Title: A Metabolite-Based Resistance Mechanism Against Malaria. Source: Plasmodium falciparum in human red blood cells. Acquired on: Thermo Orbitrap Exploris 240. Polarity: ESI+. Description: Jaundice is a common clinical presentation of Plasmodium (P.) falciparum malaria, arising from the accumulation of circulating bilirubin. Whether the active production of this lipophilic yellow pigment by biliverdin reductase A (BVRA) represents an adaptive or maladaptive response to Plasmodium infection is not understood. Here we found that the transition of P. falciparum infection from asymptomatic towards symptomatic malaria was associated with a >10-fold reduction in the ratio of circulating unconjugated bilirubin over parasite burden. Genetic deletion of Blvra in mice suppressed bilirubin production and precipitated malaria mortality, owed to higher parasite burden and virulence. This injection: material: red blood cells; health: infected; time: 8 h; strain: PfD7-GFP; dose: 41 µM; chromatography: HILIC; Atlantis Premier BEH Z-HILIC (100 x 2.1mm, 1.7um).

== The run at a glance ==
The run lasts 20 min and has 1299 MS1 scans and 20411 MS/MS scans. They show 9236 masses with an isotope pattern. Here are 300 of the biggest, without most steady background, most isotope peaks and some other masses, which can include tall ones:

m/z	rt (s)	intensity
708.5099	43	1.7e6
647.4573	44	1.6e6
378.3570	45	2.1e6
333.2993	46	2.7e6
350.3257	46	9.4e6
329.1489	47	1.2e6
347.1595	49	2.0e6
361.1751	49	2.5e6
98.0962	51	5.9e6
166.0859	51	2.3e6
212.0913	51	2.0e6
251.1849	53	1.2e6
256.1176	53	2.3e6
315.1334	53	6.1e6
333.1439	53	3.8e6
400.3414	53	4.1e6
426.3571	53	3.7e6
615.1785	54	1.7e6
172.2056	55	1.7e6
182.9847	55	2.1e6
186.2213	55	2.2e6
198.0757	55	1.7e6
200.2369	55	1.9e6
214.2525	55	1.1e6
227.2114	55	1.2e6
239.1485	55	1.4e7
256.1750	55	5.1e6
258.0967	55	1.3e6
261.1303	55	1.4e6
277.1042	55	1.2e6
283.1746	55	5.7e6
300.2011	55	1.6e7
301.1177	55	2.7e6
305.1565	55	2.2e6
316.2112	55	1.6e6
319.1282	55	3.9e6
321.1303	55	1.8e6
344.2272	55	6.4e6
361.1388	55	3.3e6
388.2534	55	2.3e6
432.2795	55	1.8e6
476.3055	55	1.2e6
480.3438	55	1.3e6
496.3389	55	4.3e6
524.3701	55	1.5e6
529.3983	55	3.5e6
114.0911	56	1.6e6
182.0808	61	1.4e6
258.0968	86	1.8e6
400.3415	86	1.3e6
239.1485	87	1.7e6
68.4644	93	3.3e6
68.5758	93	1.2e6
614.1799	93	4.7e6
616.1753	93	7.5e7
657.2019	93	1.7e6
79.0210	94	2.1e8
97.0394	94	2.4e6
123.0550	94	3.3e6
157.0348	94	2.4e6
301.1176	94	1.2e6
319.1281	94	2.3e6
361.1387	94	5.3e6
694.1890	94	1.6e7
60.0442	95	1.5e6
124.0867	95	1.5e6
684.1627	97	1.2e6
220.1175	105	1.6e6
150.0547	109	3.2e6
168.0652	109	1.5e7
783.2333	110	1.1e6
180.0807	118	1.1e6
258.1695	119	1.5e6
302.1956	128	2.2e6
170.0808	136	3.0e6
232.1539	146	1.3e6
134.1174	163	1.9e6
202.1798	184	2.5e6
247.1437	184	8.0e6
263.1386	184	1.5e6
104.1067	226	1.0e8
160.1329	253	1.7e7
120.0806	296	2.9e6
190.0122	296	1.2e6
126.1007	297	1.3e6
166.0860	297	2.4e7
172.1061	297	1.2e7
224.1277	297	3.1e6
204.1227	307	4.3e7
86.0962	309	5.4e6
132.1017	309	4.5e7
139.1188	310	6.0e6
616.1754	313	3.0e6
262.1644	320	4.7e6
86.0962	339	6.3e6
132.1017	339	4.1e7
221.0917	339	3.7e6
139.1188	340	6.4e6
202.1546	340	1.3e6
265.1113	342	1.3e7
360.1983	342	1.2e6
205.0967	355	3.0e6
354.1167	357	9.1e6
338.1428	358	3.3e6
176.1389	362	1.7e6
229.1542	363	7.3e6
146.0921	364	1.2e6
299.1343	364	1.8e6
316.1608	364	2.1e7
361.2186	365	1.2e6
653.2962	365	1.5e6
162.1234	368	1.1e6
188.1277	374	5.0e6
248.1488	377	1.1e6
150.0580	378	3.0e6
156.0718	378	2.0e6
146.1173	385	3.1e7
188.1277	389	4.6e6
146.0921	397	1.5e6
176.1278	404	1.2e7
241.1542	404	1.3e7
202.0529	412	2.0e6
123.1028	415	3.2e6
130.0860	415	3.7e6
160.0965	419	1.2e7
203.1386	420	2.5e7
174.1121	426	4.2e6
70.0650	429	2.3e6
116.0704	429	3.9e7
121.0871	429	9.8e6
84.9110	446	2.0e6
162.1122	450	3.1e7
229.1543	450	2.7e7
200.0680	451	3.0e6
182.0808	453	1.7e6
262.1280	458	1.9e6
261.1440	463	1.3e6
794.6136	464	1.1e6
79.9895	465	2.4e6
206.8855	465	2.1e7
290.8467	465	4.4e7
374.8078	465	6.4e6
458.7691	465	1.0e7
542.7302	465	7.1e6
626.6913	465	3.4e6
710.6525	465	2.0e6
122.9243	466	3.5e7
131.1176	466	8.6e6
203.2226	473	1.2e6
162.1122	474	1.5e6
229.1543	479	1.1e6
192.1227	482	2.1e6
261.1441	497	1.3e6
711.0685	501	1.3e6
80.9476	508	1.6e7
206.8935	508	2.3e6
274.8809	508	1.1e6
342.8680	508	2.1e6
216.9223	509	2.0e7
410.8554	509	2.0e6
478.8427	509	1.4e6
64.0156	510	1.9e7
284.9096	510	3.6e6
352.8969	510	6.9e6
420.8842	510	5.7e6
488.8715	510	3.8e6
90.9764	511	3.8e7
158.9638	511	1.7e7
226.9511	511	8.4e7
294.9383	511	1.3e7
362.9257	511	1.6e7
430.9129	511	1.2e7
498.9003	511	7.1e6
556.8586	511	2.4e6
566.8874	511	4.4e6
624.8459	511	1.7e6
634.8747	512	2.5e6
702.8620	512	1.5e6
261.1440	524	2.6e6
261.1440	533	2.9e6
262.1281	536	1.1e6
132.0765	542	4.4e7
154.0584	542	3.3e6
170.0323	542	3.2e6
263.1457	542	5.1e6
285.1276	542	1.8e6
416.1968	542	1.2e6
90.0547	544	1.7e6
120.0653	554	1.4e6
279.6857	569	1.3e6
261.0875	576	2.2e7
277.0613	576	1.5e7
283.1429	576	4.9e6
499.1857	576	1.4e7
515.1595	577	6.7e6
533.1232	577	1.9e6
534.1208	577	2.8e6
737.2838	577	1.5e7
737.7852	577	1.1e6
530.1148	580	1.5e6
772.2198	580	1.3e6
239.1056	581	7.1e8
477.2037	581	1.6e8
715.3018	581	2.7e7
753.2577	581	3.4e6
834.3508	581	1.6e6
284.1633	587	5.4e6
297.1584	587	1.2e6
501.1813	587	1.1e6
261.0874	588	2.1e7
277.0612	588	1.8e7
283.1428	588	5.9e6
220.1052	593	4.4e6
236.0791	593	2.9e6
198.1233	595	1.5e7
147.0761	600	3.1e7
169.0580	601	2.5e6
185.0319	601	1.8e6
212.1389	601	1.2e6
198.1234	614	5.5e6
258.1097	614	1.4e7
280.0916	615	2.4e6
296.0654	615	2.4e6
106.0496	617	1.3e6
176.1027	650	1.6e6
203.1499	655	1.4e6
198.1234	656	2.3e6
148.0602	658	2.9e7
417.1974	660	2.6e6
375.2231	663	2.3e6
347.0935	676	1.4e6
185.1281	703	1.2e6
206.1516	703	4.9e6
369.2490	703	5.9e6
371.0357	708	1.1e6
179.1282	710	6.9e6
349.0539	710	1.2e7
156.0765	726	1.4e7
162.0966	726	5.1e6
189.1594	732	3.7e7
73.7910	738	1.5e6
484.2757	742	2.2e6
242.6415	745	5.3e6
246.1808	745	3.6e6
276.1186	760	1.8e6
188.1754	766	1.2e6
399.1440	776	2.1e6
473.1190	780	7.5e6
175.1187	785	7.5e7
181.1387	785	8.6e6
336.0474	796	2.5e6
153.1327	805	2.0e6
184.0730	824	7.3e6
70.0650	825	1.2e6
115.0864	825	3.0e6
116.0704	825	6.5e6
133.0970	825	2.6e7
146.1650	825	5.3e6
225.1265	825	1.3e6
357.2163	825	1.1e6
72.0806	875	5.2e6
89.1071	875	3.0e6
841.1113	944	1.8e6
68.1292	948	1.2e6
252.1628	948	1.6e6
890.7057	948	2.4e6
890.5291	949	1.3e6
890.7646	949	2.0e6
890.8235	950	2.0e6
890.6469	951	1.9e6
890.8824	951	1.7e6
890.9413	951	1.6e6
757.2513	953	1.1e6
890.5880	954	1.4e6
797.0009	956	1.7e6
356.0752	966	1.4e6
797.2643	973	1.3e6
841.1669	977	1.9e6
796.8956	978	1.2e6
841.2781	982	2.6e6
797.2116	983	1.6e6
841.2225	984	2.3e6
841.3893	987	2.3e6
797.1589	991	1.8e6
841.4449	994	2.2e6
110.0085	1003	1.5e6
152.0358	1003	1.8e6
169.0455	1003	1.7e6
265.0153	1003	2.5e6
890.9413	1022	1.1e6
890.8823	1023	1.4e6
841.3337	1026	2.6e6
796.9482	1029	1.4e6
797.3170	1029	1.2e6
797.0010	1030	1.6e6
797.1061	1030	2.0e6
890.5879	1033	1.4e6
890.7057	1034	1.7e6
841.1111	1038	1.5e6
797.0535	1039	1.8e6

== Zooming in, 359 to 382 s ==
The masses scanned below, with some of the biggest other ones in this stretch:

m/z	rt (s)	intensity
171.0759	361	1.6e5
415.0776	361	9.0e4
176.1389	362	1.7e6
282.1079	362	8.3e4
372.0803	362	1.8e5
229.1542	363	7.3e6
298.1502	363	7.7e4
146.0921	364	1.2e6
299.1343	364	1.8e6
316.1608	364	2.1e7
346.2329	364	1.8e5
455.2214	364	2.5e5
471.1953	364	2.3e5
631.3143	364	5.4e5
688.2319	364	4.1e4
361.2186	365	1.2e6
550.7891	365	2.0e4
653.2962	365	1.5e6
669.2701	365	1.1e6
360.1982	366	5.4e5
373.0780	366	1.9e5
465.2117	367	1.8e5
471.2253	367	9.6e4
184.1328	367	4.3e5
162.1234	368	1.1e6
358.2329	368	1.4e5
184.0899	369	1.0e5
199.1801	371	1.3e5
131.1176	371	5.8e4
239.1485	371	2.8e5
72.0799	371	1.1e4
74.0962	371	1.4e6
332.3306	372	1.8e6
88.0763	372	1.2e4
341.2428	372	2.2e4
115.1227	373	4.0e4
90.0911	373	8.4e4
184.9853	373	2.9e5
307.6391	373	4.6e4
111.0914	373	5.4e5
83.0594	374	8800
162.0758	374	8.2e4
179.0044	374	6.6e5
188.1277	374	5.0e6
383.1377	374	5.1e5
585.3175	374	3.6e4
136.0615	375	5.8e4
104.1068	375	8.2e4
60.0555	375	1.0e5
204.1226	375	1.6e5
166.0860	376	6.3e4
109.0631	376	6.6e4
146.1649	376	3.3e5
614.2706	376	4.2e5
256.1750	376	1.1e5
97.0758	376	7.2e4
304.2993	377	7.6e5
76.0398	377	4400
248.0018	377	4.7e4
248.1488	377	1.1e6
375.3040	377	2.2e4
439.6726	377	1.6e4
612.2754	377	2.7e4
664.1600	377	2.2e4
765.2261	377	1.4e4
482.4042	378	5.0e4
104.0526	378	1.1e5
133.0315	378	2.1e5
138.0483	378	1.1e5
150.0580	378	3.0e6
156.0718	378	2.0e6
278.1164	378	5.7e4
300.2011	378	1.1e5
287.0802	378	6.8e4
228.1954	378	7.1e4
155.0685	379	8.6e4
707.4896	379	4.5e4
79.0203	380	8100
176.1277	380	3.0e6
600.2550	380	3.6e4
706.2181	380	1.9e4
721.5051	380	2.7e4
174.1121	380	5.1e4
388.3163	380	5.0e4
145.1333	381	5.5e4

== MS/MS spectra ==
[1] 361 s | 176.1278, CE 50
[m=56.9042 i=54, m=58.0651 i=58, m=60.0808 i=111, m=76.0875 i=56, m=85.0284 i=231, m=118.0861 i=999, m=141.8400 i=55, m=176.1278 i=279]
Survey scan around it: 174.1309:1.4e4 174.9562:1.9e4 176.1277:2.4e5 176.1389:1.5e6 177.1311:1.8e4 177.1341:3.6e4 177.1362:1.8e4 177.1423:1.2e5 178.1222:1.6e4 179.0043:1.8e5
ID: Composition C8H18NO3+; not identified further.
Annotated peaks:
- 58.0651 C3H8N+
- 60.0808 C3H10N+
- 85.0284 C4H5O2+
- 118.0861 C5H12NO2+ loss of C3H6O
- 176.1278 C8H18NO3+ precursor
Candidates for C8H18NO3 [M]+, with the chance of each:
- C[N+](C)(C)CC(=O)OCCCO (in silico): 0.13
- CC(O)COC(=O)C[N+](C)(C)C (in silico): 0.05
- not listed: 0.82

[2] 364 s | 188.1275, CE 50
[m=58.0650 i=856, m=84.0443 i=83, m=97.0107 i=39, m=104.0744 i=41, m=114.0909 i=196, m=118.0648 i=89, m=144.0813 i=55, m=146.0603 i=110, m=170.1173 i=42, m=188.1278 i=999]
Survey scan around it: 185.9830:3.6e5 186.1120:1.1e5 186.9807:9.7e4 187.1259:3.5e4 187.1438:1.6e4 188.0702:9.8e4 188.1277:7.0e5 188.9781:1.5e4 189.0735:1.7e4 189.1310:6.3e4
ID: Tentative composition C9H18NO3+.
Annotated peaks:
- 58.0650 C3H8N+
- 84.0443 C4H6NO+
- 114.0909 C6H12NO+ loss of C3H6O2
- 118.0648 C8H8N+
- 170.1173 C9H16NO2+ loss of H2O
- 188.1278 C9H18NO3+ precursor

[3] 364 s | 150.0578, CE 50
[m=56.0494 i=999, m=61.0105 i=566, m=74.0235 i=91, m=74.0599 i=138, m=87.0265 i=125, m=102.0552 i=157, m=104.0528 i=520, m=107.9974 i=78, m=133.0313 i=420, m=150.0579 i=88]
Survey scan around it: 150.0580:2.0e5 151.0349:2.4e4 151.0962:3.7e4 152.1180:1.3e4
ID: Putatively Methionine (C5H11NO2S, [M+H]+): CSCCC(N)C(=O)O. Class: Organic acids and derivatives > Carboxylic acids and derivatives.
Annotated peaks:
- 56.0494 C3H6N+ loss of C2H6O2S
- 61.0105 C2H5S+ loss of C3H7NO2
- 74.0235 C2H4NO2+ loss of C3H8S
- 74.0599 C3H8NO+ loss of C2H4OS
- 87.0265 C4H7S+ loss of CH5NO2
- 102.0552 C4H8NO2+ loss of CH4S
- 104.0528 C4H10NS+ loss of CH2O2
- 133.0313 C5H9O2S+ loss of NH3
- 150.0579 C5H12NO2S+ precursor

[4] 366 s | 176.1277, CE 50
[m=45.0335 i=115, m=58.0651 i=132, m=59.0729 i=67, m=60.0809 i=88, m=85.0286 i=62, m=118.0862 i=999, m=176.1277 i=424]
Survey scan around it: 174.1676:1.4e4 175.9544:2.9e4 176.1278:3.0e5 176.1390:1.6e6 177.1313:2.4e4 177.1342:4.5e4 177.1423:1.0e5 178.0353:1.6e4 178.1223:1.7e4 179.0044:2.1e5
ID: Composition C8H18NO3+; not identified further.
Annotated peaks:
- 45.0335 C2H5O+
- 58.0651 C3H8N+
- 60.0809 C3H10N+
- 85.0286 C4H5O2+
- 118.0862 C5H12NO2+ loss of C3H6O
- 176.1277 C8H18NO3+ precursor
Candidates for C8H18NO3 [M]+, with the chance of each:
- C[N+](C)(C)CC(=O)OCCCO (in silico): 0.13
- CC(O)COC(=O)C[N+](C)(C)C (in silico): 0.05
- not listed: 0.82

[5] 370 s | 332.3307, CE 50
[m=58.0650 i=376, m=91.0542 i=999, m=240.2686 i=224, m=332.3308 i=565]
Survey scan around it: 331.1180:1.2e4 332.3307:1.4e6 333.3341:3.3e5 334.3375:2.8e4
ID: Composition C23H42N+; not identified further. Likely class: Benzene and substituted derivatives.
Annotated peaks:
- 58.0650 C3H8N+
- 91.0542 C7H7+
- 240.2686 C16H34N+ loss of C7H8
- 332.3308 C23H42N+ precursor

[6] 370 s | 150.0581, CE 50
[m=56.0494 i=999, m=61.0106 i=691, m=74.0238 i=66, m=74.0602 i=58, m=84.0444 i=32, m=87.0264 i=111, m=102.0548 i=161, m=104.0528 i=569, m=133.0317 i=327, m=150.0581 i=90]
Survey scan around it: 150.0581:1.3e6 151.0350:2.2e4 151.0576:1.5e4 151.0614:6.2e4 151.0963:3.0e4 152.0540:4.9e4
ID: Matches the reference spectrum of Methionine. Formula C5H11NO2S, ion [M+H]+, structure CSCCC(N)C(=O)O.
Annotated peaks:
- 56.0494 C3H6N+ loss of C2H6O2S
- 61.0106 C2H5S+ loss of C3H7NO2
- 74.0238 C2H4NO2+ loss of C3H8S
- 74.0602 C3H8NO+ loss of C2H4OS
- 84.0444 C4H6NO+
- 87.0264 C4H7S+ loss of CH5NO2
- 102.0548 C4H8NO2+ loss of CH4S
- 104.0528 C4H10NS+ loss of CH2O2
- 133.0317 C5H9O2S+ loss of NH3
- 150.0581 C5H12NO2S+ precursor

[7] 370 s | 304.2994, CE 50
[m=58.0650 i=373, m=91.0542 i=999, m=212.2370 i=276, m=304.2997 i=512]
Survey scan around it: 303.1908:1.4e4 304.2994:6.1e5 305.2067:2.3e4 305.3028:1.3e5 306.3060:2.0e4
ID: Benzododecinium, CCCCCCCCCCCC[N+](C)(C)Cc1ccccc1 or a close isomer (C21H38N, [M]+). Likely class: Benzene and substituted derivatives.
Annotated peaks:
- 58.0650 C3H8N+
- 91.0542 C7H7+
- 212.2370 C14H30N+ loss of C7H8
- 304.2997 C21H38N+ precursor

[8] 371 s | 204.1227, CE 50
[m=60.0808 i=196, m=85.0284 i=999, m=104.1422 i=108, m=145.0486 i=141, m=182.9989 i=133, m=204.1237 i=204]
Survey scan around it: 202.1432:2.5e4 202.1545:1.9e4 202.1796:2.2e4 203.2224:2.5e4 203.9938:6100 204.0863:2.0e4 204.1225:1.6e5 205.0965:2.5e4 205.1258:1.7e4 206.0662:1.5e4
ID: Composition C9H18NO4+; not identified further. Likely class: Carboxylic acids and derivatives.
Annotated peaks:
- 60.0808 C3H10N+
- 85.0284 C4H5O2+
- 145.0486 C6H9O4+ loss of C3H9N
- 204.1237 C9H18NO4+ precursor

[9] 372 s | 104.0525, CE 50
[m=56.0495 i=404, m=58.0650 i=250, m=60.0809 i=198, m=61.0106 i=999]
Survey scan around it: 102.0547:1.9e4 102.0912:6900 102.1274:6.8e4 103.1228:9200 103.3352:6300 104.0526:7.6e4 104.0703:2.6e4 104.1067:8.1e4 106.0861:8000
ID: Appears at about the same time as scan 3, whose fragments include this mass, so it may be a piece formed before the scan. Without that clue: Composition C4H10NS+; not identified further. May be an in-source fragment.
Annotated peaks:
- 56.0495 C3H6N+ loss of CH4S
- 58.0650 C3H8N+ loss of CH2S
- 60.0809 C3H10N+ loss of CS
- 61.0106 C2H5S+ loss of C2H5N

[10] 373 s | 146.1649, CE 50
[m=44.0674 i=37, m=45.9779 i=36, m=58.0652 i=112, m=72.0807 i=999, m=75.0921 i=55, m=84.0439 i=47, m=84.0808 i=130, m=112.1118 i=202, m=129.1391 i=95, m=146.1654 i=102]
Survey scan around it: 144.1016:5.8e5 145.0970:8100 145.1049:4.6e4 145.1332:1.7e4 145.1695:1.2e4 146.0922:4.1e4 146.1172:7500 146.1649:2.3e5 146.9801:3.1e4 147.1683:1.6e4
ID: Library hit: spermidine; C7H19N3; [M+H]+; NCCCCNCCCN.
Annotated peaks:
- 58.0652 C3H8N+ loss of C4H12N2
- 72.0807 C4H10N+ from *CCCCN
- 75.0921 C3H11N2+ loss of C4H9N
- 129.1391 C7H17N2+ loss of NH3
- 146.1654 C7H20N3+ precursor

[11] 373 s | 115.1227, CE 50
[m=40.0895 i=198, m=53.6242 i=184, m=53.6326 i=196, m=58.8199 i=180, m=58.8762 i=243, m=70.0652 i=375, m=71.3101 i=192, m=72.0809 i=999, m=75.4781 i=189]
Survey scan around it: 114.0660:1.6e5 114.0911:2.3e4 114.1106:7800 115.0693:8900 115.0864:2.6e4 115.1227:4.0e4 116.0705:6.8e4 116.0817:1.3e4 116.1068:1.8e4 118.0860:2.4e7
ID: Likely formula C6H14N2 ([M+H]+, ion C6H15N2+).

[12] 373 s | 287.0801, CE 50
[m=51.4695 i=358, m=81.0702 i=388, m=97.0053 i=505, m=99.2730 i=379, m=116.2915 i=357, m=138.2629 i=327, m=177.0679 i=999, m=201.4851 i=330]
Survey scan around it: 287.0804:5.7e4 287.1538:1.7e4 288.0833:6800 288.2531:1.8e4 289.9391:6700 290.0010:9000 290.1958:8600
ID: [M+H]+ of C9H20O6P2; a weak lead is CCC1(COP(C)(=O)OC)COP(C)(=O)OC1 or something close to it.
Annotated peaks:
- 81.0702 C6H9+
- 97.0053 CH6O3P+
- 177.0679 C7H14O3P+
Candidates for C9H20O6P2 [M+H]+, with the chance of each:
- CCC1(COP(C)(=O)OC)COP(C)(=O)OC1: 0.45
- not listed: 0.55

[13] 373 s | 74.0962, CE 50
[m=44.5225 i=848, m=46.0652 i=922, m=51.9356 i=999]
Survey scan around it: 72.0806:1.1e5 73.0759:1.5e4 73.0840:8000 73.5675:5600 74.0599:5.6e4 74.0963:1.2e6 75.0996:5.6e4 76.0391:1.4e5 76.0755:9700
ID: Composition C4H12N+; not identified further. This scan alone may not settle the call. Some main peaks are unassigned, so the spectrum may be mixed.

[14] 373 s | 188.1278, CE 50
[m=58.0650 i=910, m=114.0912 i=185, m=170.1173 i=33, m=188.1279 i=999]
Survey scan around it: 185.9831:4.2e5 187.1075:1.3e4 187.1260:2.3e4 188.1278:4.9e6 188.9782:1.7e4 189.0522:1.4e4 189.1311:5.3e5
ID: Composition C9H18NO3+; not identified further.
Annotated peaks:
- 58.0650 C3H8N+
- 114.0912 C6H12NO+ loss of C3H6O2
- 188.1279 C9H18NO3+ precursor

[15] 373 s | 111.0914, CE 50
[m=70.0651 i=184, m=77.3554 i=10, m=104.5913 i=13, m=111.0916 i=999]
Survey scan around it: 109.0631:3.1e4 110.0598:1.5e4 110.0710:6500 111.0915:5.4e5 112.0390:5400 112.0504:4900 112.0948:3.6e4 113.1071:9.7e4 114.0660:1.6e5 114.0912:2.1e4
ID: Composition C6H11N2+; not identified further. This scan alone may not settle the call.
Annotated peaks:
- 70.0651 C4H8N+ loss of C2H3N
- 111.0916 C6H11N2+ precursor

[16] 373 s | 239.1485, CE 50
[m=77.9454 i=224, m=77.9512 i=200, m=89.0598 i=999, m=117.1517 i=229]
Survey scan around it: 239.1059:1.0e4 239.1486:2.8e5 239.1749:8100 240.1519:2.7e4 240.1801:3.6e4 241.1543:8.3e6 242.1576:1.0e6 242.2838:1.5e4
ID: Composition C10H23O6+; not identified further.
Annotated peaks:
- 89.0598 C4H9O2+
Candidates for C10H22O6 [M+H]+, with the chance of each:
- pentaethylene glycol, OCCOCCOCCOCCOCCO: 0.48
- not listed: 0.52

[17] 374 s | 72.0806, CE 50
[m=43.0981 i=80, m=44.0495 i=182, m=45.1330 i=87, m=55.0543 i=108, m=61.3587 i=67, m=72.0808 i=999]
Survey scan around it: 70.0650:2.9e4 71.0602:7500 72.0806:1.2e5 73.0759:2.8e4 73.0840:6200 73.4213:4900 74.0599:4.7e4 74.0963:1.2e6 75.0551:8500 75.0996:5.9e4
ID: Likely formula C4H9N ([M+H]+, ion C4H10N+).
Annotated peaks:
- 44.0495 C2H6N+ loss of C2H4
- 55.0543 C4H7+ loss of NH3
- 72.0808 C4H10N+ precursor
Candidates for C4H9N [M+H]+, with the chance of each:
- Pyrrolidine, C1CCNC1: 0.34
- butan-1-imine, CCCC=N: 0.03
- not listed: 0.63

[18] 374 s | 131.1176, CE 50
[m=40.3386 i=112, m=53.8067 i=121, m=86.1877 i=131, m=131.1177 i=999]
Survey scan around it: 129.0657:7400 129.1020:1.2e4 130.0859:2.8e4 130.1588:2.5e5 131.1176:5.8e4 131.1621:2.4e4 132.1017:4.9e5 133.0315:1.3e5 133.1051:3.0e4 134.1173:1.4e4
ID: Tentative composition C6H15N2O+. This scan alone may not settle the call.

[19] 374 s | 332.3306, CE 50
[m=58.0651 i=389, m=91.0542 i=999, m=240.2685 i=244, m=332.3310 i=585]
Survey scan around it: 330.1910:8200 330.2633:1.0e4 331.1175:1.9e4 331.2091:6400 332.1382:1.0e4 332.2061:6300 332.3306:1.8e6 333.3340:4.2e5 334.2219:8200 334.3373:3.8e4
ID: Benzyl-dimethyl-tetradecylammonium, CCCCCCCCCCCCCC[N+](C)(C)Cc1ccccc1 or a close isomer (C23H42N, [M]+). Likely class: Benzene and substituted derivatives.
Annotated peaks:
- 58.0651 C3H8N+
- 91.0542 C7H7+
- 240.2685 C16H34N+ loss of C7H8
- 332.3310 C23H42N+ precursor

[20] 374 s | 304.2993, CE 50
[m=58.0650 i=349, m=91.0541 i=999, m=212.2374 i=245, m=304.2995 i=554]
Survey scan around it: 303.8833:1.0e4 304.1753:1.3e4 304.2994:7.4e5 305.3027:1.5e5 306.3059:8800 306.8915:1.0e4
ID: Composition C21H38N+; not identified further. Likely class: Benzene and substituted derivatives.
Annotated peaks:
- 58.0650 C3H8N+
- 91.0541 C7H7+
- 212.2374 C14H30N+ loss of C7H8
- 304.2995 C21H38N+ precursor

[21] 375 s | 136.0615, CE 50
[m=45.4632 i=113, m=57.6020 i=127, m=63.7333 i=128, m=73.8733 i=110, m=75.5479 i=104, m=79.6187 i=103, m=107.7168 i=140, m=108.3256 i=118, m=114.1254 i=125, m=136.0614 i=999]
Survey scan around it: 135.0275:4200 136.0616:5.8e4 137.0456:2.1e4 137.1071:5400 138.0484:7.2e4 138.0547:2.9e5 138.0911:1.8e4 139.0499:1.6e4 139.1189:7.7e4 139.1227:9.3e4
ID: Tentative composition C5H6N5+. This scan alone may not settle the call. Some main peaks are unassigned, so the spectrum may be mixed.

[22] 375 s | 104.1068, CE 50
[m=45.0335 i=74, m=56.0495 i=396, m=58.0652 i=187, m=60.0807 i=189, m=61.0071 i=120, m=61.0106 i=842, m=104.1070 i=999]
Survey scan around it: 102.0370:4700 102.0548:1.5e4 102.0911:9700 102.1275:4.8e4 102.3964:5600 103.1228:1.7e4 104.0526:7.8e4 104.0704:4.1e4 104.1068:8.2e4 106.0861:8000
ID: Composition C5H14NO+; not identified further. The spectrum may be mixed.

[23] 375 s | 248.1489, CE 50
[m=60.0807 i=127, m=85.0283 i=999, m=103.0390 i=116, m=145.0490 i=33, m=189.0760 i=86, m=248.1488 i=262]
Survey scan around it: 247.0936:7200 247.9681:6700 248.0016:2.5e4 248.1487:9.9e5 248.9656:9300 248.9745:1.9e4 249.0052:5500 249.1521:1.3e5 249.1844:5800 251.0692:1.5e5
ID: CAR 4:0;O, C11H21NO5, [M+H]+ (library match).
Annotated peaks:
- 60.0807 C3H10N+
- 85.0283 C4H5O2+
- 103.0390 C4H7O3+
- 189.0760 C8H13O5+ loss of C3H9N
- 248.1488 C11H22NO5+ precursor

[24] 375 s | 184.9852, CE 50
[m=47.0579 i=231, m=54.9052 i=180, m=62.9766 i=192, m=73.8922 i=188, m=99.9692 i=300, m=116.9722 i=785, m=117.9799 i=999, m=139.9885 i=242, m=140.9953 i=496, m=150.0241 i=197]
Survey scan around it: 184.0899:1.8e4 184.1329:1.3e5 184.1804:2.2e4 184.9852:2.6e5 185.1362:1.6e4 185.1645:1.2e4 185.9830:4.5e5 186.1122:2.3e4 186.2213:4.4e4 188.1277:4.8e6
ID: Reads as inorganic or metal-containing ion.

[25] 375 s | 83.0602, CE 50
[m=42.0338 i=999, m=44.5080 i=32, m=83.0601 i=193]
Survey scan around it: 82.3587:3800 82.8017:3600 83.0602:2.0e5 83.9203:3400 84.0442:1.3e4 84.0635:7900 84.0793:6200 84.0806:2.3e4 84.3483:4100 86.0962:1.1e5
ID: Composition C4H7N2+; not identified further. This scan alone may not settle the call.
Annotated peaks:
- 42.0338 C2H4N+ loss of C2H3N
- 83.0601 C4H7N2+ precursor

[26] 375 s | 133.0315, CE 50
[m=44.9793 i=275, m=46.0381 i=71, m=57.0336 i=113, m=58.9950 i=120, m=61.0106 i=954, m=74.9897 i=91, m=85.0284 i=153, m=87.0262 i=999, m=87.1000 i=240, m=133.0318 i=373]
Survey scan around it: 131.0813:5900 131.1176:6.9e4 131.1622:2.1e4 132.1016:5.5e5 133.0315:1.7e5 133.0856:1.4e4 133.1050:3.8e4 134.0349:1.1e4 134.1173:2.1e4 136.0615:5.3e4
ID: Appears at about the same time as scan 3, and together they fit one molecule, C5H11NO2S, as [M+H]+ there and [M+H-NH3]+ here. So this ion is probably C5H9O2S+.
Annotated peaks:
- 44.9793 CHS+ loss of C4H8O2
- 57.0336 C3H5O+ loss of C2H4OS
- 58.9950 C2H3S+ loss of C3H6O2
- 61.0106 C2H5S+ loss of C3H4O2
- 74.9897 C2H3OS+ loss of C3H6O
- 85.0284 C4H5O2+ loss of CH4S
- 87.0262 C4H7S+ loss of CH2O2
- 133.0318 C5H9O2S+ precursor

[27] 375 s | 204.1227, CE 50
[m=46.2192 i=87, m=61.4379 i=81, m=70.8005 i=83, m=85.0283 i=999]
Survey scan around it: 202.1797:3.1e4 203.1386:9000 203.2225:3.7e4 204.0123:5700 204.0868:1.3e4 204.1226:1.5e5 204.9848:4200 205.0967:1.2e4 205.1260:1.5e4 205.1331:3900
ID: Composition C9H18NO4+; not identified further. This scan alone may not settle the call.
Annotated peaks:
- 85.0283 C4H5O2+

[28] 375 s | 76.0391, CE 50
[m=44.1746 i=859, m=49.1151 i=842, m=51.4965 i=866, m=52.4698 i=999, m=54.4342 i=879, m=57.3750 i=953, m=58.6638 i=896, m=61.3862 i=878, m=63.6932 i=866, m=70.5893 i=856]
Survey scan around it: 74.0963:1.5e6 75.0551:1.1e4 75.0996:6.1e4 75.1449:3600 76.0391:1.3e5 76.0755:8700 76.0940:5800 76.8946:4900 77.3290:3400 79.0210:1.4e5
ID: Tentative composition C2H6NO2+. Some main peaks are unassigned, so the spectrum may be mixed.

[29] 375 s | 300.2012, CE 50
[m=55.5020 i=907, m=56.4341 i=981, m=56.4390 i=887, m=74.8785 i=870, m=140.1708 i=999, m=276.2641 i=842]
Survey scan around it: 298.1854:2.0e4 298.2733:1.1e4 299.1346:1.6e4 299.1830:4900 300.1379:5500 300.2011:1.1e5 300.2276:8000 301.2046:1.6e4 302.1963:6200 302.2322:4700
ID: Tentative composition C12H30NO7+. This scan alone may not settle the call. Some main peaks are unassigned, so the spectrum may be mixed.

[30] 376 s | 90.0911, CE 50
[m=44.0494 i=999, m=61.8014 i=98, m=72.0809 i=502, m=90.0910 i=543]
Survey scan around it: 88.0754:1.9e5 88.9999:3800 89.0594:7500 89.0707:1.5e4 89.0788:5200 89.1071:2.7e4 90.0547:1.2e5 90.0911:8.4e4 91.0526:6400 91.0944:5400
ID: Likely formula C4H11NO ([M+H]+, ion C4H12NO+). Likely class: Organonitrogen compounds. The spectrum may be mixed.
Annotated peaks:
- 44.0494 C2H6N+ loss of C2H6O
- 72.0809 C4H10N+ loss of H2O
- 90.0910 C4H12NO+ precursor
Candidates for C4H11NO [M+H]+, with the chance of each:
- 2-(ethylamino)ethanol, CCNCCO: 0.27
- Dimethylethanolamine, CN(C)CCO: 0.25
- 3-(methylamino)propan-1-ol, CNCCCO: 0.05
- not listed: 0.43

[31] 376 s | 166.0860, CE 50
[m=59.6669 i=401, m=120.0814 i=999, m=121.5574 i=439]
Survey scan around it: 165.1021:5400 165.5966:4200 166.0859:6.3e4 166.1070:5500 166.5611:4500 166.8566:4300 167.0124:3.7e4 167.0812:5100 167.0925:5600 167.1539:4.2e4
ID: Likely formula C9H11NO2 ([M+H]+, ion C9H12NO2+). This scan alone may not settle the call.
Annotated peaks:
- 120.0814 C8H10N+ loss of CH2O2
Candidates for C9H11NO2 [M+H]+, with the chance of each:
- Phenylalanine, NC(Cc1ccccc1)C(=O)O: 0.13
- not listed: 0.87

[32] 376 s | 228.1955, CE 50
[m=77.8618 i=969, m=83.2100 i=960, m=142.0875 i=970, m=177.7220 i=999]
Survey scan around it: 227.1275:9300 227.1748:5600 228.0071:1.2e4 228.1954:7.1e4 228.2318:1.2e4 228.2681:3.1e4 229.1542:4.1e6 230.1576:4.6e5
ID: Composition C13H26NO2+; not identified further. This scan alone may not settle the call.

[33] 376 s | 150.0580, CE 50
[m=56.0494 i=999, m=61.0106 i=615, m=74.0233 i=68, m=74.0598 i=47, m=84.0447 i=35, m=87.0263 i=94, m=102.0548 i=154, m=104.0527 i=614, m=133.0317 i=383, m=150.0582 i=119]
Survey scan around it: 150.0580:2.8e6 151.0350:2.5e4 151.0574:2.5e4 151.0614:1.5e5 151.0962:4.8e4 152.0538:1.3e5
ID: Putatively Methionine (C5H11NO2S, [M+H]+): CSCCC(N)C(=O)O.
Annotated peaks:
- 56.0494 C3H6N+ loss of C2H6O2S
- 61.0106 C2H5S+ loss of C3H7NO2
- 74.0233 C2H4NO2+ loss of C3H8S
- 74.0598 C3H8NO+ loss of C2H4OS
- 84.0447 C4H6NO+
- 87.0263 C4H7S+ loss of CH5NO2
- 102.0548 C4H8NO2+ loss of CH4S
- 104.0527 C4H10NS+ loss of CH2O2
- 133.0317 C5H9O2S+ loss of NH3
- 150.0582 C5H12NO2S+ precursor

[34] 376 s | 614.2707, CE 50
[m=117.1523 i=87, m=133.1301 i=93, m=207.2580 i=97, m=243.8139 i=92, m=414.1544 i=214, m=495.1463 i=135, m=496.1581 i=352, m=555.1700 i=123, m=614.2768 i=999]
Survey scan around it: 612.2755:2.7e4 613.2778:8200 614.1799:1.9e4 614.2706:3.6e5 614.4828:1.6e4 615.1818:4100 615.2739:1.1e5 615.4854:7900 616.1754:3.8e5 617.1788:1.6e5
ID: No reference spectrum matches. No formula scored well.

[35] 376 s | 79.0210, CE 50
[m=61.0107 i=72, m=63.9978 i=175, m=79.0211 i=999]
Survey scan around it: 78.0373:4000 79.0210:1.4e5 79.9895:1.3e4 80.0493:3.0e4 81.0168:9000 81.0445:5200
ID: C2H6OS, seen as [M+H]+; assigned to Dimethyl sulfoxide, C[S+](C)[O-].
Annotated peaks:
- 61.0107 C2H5S+ loss of H2O
- 79.0211 C2H7OS+ precursor
Candidates for C2H6OS [M+H]+, with the chance of each:
- Dimethyl sulfoxide, C[S+](C)[O-]: 0.90
- not listed: 0.10

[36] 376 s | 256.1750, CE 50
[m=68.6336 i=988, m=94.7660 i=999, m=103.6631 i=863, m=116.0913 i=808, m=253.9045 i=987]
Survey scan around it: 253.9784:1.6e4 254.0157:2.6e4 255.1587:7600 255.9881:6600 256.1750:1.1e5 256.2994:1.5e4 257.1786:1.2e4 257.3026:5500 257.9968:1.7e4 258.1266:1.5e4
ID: Composition C10H26NO6+; not identified further. This ion alone may not settle the call. Some main peaks are unassigned, so the spectrum may be mixed.

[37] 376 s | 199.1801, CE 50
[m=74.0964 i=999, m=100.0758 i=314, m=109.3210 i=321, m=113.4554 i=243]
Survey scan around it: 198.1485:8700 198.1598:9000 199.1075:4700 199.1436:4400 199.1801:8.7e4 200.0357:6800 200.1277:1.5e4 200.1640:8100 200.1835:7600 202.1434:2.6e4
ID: Likely formula C11H22N2O ([M+H]+, ion C11H23N2O+).
Annotated peaks:
- 74.0964 C4H12N+
- 100.0758 C5H10NO+ loss of C6H13N
Candidates for C11H22N2O [M+H]+, with the chance of each:
- 3-cyclohexyl-1,1-diethylurea, CCN(CC)C(=O)NC1CCCCC1: 0.22
- not listed: 0.78

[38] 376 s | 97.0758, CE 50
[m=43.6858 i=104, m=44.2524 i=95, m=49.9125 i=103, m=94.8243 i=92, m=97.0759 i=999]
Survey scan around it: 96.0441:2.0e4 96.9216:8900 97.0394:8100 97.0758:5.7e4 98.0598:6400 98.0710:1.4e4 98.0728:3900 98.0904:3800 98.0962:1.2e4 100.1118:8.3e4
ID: Composition C5H9N2+; not identified further. This scan alone may not settle the call.

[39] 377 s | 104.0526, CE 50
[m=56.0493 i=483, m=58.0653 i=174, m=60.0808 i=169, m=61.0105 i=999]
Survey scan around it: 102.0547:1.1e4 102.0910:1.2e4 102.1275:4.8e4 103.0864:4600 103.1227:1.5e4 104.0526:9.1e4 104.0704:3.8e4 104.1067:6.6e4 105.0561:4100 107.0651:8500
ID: This mass peaks at the same time as that of scan 3, which has this ion among its fragments, so it may be a piece broken off in the ion source. Without that clue: Composition C4H10NS+; not identified further. May be an in-source fragment.
Annotated peaks:
- 56.0493 C3H6N+ loss of CH4S
- 58.0653 C3H8N+ loss of CH2S
- 60.0808 C3H10N+ loss of CS
- 61.0105 C2H5S+ loss of C2H5N

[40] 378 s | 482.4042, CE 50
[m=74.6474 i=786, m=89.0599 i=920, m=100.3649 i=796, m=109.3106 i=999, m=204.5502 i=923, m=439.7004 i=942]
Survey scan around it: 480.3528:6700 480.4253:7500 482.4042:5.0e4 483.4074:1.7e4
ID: Tentative composition C25H56NO7+. This scan alone may not settle the call. Some main peaks are unassigned, so the spectrum may be mixed.

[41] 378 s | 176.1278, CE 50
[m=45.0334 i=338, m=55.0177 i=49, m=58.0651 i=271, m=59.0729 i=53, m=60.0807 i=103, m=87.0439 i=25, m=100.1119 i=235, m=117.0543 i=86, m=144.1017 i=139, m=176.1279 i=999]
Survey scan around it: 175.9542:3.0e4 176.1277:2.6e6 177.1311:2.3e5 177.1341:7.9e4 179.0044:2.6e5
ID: Composition C8H18NO3+; not identified further.
Annotated peaks:
- 45.0334 C2H5O+
- 55.0177 C3H3O+
- 58.0651 C3H8N+
- 60.0807 C3H10N+
- 87.0439 C4H7O2+ loss of C4H11NO
- 100.1119 C6H14N+ loss of C2H4O3
- 117.0543 C5H9O3+ loss of C3H9N
- 144.1017 C7H14NO2+ loss of CH4O
- 176.1279 C8H18NO3+ precursor

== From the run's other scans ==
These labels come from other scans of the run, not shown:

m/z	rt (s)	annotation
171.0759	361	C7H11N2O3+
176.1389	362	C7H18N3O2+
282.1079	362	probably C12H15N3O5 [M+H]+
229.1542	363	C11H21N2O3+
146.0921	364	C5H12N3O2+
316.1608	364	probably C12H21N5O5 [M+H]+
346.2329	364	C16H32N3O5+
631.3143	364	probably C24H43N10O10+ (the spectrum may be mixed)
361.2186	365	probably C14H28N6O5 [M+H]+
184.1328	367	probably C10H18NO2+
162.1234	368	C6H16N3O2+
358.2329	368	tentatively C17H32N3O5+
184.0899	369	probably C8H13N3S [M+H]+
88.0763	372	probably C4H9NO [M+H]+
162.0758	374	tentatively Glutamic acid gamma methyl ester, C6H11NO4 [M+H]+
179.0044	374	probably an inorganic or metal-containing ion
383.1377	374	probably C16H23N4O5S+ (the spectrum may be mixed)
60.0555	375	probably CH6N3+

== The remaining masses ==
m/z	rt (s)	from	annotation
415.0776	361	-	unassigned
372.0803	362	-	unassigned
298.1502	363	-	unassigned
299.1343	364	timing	probably [M+NH4]+ of the molecule that gives 282.1079 (C12H15N3O5)
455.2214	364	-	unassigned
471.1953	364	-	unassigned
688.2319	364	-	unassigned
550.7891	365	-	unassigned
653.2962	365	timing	probably [2M+Na]+ of the molecule that gives 316.1608 (C12H21N5O5)
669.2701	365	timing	probably [2M+K]+ of the molecule that gives 316.1608 (C12H21N5O5)
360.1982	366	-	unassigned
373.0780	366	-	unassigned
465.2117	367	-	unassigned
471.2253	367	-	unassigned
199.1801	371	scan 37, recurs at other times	probably C11H22N2O [M+H]+ (perhaps background, or a peak's tail)
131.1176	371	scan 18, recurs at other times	tentatively C6H15N2O+ (perhaps background, or a peak's tail)
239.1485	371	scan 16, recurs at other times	C10H23O6+ (perhaps background, or a peak's tail)
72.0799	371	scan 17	probably C4H9N [M+H]+
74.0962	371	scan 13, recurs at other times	probably C4H12N+ (the spectrum may be mixed) (perhaps background, or a peak's tail)
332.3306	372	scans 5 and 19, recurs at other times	Benzyl-dimethyl-tetradecylammonium or an isomer, C23H42N [M]+, usually a lab contaminant (perhaps background, or a peak's tail)
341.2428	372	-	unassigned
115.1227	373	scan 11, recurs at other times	probably C6H14N2 [M+H]+ (perhaps background, or a peak's tail)
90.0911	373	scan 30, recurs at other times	probably C4H11NO [M+H]+ (the spectrum may be mixed) (perhaps background, or a peak's tail)
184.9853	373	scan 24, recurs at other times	probably an inorganic or metal-containing ion (perhaps background, or a peak's tail)
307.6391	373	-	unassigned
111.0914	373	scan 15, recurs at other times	probably C6H11N2+ (perhaps background, or a peak's tail)
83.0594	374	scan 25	probably C4H7N2+
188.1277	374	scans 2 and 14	tentatively C9H18NO3+
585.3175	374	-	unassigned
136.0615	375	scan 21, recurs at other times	tentatively C5H6N5+ (the spectrum may be mixed) (perhaps background, or a peak's tail)
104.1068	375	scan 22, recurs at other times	probably C5H14NO+ (the spectrum may be mixed) (perhaps background, or a peak's tail)
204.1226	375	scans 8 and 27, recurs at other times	C9H18NO4+ (perhaps background, or a peak's tail)
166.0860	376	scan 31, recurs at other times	probably C9H11NO2 [M+H]+ (perhaps background, or a peak's tail)
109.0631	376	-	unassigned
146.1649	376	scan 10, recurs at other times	putatively spermidine, C7H19N3 [M+H]+ (perhaps background, or a peak's tail)
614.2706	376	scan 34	unassigned
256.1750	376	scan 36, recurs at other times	probably C10H26NO6+ (the spectrum may be mixed) (perhaps background, or a peak's tail)
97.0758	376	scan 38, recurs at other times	probably C5H9N2+ (perhaps background, or a peak's tail)
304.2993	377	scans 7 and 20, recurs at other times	Benzododecinium or an isomer, C21H38N [M]+, usually a lab contaminant (perhaps background, or a peak's tail)
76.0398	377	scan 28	tentatively C2H6NO2+ (the spectrum may be mixed)
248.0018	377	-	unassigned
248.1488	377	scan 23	putatively CAR 4:0;O, C11H21NO5 [M+H]+
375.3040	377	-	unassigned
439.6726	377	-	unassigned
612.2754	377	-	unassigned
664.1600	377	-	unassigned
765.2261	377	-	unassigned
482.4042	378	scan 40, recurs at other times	tentatively C25H56NO7+ (the spectrum may be mixed) (perhaps background, or a peak's tail)
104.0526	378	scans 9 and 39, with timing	C4H10NS+, probably an in-source fragment of the molecule that gives 150.0580 (putatively Methionine)
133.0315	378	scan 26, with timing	probably [M+H-NH3]+ of the molecule that gives 150.0580 (putatively Methionine)
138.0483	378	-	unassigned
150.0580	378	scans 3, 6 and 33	putatively Methionine, C5H11NO2S [M+H]+
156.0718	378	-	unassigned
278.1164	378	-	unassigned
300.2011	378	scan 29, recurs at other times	tentatively C12H30NO7+ (the spectrum may be mixed) (perhaps background, or a peak's tail)
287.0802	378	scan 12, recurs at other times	tentatively CCC1(COP(C)(=O)OC)COP(C)(=O)OC1 or an isomer, C9H20O6P2 [M+H]+, usually a lab contaminant (perhaps background, or a peak's tail)
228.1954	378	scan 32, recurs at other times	probably C13H26NO2+ (perhaps background, or a peak's tail)
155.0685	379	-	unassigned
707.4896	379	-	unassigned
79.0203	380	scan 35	Dimethyl sulfoxide, C2H6OS [M+H]+, usually a lab contaminant
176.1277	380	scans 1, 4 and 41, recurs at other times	C8H18NO3+ (perhaps background, or a peak's tail)
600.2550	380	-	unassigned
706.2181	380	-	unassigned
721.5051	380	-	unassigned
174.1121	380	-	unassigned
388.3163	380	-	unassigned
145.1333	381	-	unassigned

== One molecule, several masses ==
- At 362 s, 2 masses probably come from one molecule, C12H15N3O5: 282.1079 [M+H]+ and 299.1343 [M+NH4]+.
- At 364 s, 3 masses probably come from one molecule, C12H21N5O5: 316.1608 [M+H]+, 653.2962 [2M+Na]+ and 669.2701 [2M+K]+.
- At 378 s, 3 masses probably come from one molecule, putatively Methionine (C5H11NO2S): 150.0580 [M+H]+, 133.0315 [M+H-NH3]+ and 104.0526 fragment.